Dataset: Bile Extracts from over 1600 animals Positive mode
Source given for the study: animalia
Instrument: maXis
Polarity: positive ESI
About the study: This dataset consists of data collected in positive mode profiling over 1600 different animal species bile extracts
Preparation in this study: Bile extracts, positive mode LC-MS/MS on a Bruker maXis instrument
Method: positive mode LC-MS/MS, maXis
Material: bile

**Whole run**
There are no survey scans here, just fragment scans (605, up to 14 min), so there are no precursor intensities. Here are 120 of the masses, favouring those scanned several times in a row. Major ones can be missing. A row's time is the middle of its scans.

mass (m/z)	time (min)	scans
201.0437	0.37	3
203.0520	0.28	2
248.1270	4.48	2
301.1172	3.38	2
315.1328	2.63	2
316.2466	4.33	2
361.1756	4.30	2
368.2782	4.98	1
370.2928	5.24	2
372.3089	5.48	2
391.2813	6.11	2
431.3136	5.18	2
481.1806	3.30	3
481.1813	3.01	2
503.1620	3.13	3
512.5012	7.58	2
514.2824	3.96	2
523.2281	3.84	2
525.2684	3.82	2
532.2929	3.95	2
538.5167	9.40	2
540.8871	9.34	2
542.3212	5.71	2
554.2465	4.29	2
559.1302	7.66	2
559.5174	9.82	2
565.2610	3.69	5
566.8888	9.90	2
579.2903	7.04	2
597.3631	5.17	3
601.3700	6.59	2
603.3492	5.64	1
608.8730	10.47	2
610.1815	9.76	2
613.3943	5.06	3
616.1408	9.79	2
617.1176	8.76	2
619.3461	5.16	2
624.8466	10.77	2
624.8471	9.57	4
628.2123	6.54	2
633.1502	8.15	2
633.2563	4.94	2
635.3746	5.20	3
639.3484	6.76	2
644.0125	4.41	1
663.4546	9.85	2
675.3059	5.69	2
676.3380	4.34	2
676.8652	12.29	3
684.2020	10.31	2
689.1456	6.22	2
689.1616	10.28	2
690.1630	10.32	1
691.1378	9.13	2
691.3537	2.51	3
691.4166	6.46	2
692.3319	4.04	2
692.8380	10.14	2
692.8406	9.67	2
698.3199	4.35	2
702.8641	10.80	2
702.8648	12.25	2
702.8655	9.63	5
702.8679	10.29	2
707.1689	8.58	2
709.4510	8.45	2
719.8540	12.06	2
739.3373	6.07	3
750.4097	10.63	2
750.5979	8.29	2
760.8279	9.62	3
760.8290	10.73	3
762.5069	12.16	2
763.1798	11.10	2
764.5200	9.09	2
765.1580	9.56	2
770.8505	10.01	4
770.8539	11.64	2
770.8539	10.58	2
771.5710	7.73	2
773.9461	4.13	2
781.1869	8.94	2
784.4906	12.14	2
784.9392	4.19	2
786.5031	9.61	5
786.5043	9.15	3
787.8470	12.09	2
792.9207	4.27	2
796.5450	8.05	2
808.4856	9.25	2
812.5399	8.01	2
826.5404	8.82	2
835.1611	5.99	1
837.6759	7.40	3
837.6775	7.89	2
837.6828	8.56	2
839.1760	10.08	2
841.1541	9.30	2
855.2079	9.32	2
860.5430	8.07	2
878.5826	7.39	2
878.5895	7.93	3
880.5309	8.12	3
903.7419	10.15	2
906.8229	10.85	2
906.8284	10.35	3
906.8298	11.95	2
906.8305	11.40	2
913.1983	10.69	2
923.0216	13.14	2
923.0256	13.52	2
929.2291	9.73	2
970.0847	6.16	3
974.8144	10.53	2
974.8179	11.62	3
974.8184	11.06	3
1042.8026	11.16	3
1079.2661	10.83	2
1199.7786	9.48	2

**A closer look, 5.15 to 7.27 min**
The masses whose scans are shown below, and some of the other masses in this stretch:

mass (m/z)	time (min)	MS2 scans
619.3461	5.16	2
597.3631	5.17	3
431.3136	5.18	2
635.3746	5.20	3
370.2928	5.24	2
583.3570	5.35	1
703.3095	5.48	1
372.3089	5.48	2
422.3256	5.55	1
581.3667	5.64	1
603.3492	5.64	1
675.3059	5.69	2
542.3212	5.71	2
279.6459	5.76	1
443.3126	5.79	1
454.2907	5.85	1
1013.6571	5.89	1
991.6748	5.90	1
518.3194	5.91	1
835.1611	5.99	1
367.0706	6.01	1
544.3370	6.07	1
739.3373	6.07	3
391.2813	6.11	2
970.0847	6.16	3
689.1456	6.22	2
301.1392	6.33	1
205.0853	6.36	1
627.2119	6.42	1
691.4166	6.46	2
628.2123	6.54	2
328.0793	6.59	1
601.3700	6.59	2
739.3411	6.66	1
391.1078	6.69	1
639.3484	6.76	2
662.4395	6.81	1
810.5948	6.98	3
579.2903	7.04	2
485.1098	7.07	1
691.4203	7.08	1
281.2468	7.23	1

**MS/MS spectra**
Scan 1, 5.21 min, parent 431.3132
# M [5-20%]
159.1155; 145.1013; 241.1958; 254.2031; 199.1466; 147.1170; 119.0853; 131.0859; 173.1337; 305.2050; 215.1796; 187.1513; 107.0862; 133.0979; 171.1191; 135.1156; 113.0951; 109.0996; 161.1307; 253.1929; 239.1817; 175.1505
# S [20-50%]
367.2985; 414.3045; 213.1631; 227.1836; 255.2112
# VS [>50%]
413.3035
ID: Ion C27H43O4+, likely [M+H-2H2O]+ of C27H46O6; structure open. Confidence 0.71. Likely class: Steroids and steroid derivatives.
Chance of each structure: CC(CCCC(C)(O)C(=O)O)C1CCC2C3C(O)CC4CC(O)CCC4(C)C3CC(O)C12C as [M+H-2H2O]+: 0.12 | CC(=CCCC(C)C1CCC2C3C(O)CC4CC(O)CCC4(C)C3CC(O)C12C)C(=O)O as [M+H-H2O]+: 0.04 | CC(CCC(O)C(C)C(=O)O)C1CCC2C3C(O)CC4CC(O)CCC4(C)C3CC(O)C12C as [M+H-2H2O]+: 0.03 | other: 0.81
Annotated peaks: 107.0862 C8H11+ | 113.0951 C7H13O+ | 119.0853 C9H11+ | 131.0859 C10H11+ | 135.1156 C10H15+ | 145.1013 C11H13+ | 147.1170 C11H15+ | 159.1155 C12H15+ | 199.1466 C15H19+ | 213.1631 C16H21+ | 215.1796 C16H23+ | 241.1958 C18H25+ | 253.1929 C19H25+ | 254.2031 C19H26+• | 255.2112 C19H27+ | 367.2985 C26H39O+ (loss of CH2O2 + H2O) | 413.3035 C27H41O3+ (loss of H2O)

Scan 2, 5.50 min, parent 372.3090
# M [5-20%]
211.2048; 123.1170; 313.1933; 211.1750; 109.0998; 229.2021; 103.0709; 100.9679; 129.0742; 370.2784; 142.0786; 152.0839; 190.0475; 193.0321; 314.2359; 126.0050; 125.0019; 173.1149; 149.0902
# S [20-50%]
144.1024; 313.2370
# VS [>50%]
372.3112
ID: Composition C21H42NO4+; not identified further.

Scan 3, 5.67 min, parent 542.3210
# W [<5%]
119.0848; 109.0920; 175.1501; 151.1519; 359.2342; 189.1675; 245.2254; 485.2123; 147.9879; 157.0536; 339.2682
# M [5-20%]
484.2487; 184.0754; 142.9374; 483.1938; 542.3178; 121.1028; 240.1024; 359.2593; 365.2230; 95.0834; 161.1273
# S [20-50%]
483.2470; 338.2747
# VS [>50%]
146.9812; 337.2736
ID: Ion C26H50NNaO7P+, likely [M+Na]+ of C26H50NO7P; structure open. Confidence 0.95. Likely class: Glycerophospholipids.
Annotated peaks: 119.0848 C9H11+ | 146.9812 C2H5NaO4P+ | 184.0754 C12H10NO+ | 240.1024 C15H14NO2+ | 337.2736 C21H37O3+ | 359.2593 C23H35O3+ | 365.2230 C19H35NaO3P+ | 483.2470 C23H41NaO7P+ (loss of C3H9N) | 542.3178 C26H50NNaO7P+ precursor

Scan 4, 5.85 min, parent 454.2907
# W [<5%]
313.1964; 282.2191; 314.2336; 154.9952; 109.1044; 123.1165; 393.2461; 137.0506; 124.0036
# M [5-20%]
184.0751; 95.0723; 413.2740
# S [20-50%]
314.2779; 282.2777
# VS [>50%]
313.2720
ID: Composition C21H45NO7P+; not identified further. Confidence 1.00. Likely class: Glycerophospholipids.
Annotated peaks: 184.0751 C12H10NO+ | 282.2191 C13H33NO3P+ | 282.2777 C18H36NO+ | 313.2720 C19H37O3+ | 314.2336 C17H32NO4+

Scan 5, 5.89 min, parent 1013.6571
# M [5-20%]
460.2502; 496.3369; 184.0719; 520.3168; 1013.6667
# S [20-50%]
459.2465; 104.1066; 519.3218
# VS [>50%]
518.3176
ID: Composition C48H100N2NaO14P2+; not identified further. Confidence 0.99. Likely class: Glycerophospholipids.
Annotated peaks: 104.1066 C5H14NO+

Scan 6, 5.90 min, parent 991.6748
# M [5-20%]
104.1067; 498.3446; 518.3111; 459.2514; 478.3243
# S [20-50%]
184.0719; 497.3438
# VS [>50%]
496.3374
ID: Composition C48H101N2O14P2+; not identified further. Confidence 0.98. Likely class: Glycerophospholipids.
Annotated peaks: 104.1067 C5H14NO+ | 184.0719 C5H15NO4P+ | 496.3374 C24H51NO7P+

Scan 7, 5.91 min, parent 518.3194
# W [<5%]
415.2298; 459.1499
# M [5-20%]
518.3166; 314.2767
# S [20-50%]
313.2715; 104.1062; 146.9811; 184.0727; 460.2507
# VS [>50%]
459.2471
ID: [M+Na]+ of LPC 16:0, C24H50NO7P. Confidence 0.95.
Annotated peaks: 104.1062 C5H14NO+ | 146.9811 C2H5NaO4P+ | 313.2715 C19H37O3+ | 459.2471 C21H41NaO7P+ (loss of C3H9N) | 518.3166 C24H50NNaO7P+ precursor

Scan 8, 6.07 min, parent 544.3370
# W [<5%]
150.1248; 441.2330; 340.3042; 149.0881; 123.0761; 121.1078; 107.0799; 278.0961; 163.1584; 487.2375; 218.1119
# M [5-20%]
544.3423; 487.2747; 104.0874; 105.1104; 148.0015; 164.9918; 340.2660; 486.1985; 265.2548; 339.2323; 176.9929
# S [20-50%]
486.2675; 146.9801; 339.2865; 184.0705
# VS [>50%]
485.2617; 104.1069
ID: Ion C26H52NNaO7P+, likely [M+Na]+ of C26H52NO7P; structure open. Confidence 0.94. Likely class: Glycerophospholipids.
Annotated peaks: 104.1069 C5H14NO+ | 150.1248 C8H17NNa+ | 164.9918 C2H7NaO5P+ | 176.9929 C3H7NaO5P+ | 339.2323 C23H31O2+ | 485.2617 C23H43NaO7P+ (loss of C3H9N) | 544.3423 C26H52NNaO7P+ precursor

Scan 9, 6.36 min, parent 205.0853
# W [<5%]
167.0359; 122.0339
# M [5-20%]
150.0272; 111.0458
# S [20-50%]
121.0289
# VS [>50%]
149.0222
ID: Composition C12H13O3+; not identified further. Confidence 0.99.
Chance of each structure for C12H14O4 [M+H-H2O]+: Monobutyl phthalate, CCCCOC(=O)c1ccccc1C(=O)O: 0.42 | other: 0.58
Annotated peaks: 121.0289 C7H5O2+ (loss of C5H8O) | 149.0222 C8H5O3+ (loss of C4H8)

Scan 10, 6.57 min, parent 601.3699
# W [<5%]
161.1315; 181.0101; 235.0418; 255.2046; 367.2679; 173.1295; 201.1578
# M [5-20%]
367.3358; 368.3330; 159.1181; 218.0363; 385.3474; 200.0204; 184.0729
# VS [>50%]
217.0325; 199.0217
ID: Ion C33H54NaO8+, likely [M+Na]+ of C33H54O8; structure open. Confidence 0.90. Likely class: Steroids and steroid derivatives.
Annotated peaks: 161.1315 C12H17+ | 199.0217 C6H8NaO6+ | 367.3358 C27H43+ | 385.3474 C27H45O+

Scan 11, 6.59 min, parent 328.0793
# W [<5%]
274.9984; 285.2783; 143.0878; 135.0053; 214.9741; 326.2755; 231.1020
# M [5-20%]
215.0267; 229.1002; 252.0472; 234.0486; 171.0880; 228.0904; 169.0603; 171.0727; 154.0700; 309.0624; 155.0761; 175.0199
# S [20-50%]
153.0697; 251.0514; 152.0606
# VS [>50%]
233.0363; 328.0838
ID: Likely calcium adduct ion: CaC13H20O7+. Confidence 0.75.

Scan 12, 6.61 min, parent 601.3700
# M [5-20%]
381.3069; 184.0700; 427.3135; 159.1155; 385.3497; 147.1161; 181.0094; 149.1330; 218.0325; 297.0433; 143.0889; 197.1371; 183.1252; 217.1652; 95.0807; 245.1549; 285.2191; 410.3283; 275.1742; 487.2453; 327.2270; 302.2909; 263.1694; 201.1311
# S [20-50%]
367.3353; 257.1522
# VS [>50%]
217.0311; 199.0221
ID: Ion formula probably C33H54NaO8+. Confidence 0.87.
Annotated peaks: 147.1161 C11H15+ | 149.1330 C11H17+ | 159.1155 C12H15+ | 181.0094 C6H6NaO5+ | 199.0221 C8H7O6+ | 217.0311 C6H10NaO7+ | 327.2270 C20H32NaO2+ | 367.3353 C27H43+

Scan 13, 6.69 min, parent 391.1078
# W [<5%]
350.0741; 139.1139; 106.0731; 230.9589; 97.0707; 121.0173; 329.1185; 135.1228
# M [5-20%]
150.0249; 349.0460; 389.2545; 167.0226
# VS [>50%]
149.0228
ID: Ion formula probably C21H21NaO4P+. This ion alone may not settle the call.

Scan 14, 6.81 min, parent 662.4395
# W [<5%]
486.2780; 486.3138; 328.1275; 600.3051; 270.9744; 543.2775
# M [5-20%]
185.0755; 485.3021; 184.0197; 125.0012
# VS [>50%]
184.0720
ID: Likely the lipid PS O-28:2 (C34H64NO9P, [M+H]+). Confidence 0.71.
Annotated peaks: 184.0720 C5H15NO4P+ | 485.3021 C26H46O6P+

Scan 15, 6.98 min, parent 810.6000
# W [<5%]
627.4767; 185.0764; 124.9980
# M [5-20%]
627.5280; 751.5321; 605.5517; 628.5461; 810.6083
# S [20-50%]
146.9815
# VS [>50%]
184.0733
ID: Composition C44H86NNaO8P+; not identified further. Confidence 0.95. Likely class: Glycerophospholipids.
Annotated peaks: 146.9815 C2H5NaO4P+

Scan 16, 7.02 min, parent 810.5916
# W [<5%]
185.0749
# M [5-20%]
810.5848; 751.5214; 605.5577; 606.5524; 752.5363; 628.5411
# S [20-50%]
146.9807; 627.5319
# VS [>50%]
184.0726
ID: Composition C44H86NNaO8P+; not identified further. A better scan would help confirm this. Confidence 0.92.
Annotated peaks: 146.9807 C2H5NaO4P+ | 751.5214 C41H77NaO8P+ (loss of C3H9N)

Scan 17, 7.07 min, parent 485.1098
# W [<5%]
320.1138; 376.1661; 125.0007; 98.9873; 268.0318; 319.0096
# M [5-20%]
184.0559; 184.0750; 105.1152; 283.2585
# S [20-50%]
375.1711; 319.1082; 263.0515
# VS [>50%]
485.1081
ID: Ion formula probably C23H21F3N2NaO3S+. This ion alone may not settle the call.

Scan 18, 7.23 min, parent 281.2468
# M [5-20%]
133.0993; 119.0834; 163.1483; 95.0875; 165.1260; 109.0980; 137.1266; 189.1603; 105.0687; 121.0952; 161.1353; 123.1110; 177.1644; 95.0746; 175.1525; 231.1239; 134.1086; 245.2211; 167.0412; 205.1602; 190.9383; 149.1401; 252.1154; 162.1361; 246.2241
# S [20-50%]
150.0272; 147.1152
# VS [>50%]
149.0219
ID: Composition C18H33O2+; not identified further. A better scan would help confirm this. Some main peaks are unassigned, so the spectrum may be mixed.

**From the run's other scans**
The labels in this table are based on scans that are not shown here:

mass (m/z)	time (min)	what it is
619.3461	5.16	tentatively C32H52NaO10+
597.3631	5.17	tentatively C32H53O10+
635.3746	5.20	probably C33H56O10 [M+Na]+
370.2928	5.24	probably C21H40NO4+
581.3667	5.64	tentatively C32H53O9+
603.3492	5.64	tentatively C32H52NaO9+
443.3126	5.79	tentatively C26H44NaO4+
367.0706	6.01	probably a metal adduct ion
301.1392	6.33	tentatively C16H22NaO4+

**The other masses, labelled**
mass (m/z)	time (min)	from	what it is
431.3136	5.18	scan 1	probably C27H46O6 [M+H-2H2O]+
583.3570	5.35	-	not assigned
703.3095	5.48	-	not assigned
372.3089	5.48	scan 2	probably C21H42NO4+
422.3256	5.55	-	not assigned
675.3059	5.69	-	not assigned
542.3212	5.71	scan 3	probably C26H50NO7P [M+Na]+
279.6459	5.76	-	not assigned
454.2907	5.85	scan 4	C21H45NO7P+
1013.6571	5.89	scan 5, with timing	probably [2M+Na]+ of the molecule that gives 518.3194 (LPC 16:0)
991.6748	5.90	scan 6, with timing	probably [2M+H]+ of the molecule that gives 518.3194 (LPC 16:0)
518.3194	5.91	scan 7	LPC 16:0, C24H50NO7P [M+Na]+
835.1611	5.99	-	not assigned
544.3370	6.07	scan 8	probably C26H52NO7P [M+Na]+
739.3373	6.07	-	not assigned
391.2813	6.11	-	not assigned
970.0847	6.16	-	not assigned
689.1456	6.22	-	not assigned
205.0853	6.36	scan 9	C12H13O3+
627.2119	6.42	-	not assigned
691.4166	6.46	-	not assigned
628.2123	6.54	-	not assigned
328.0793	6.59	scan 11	probably a calcium adduct ion
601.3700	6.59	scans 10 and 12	probably C33H54O8 [M+Na]+
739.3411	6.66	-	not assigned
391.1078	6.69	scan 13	tentatively C21H21NaO4P+
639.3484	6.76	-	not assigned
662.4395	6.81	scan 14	likely PS O-28:2, C34H64NO9P [M+H]+
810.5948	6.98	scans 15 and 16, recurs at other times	C44H86NNaO8P+ (perhaps background, or a peak's tail)
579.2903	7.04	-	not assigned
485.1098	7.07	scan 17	tentatively C23H21F3N2NaO3S+
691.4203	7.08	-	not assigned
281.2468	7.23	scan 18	probably C18H33O2+ (the spectrum may be mixed)

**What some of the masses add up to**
- At 5.91 min, 3 masses probably come from one molecule, LPC 16:0 (C24H50NO7P): 518.3194 [M+Na]+, 991.6748 [2M+H]+ and 1013.6571 [2M+Na]+.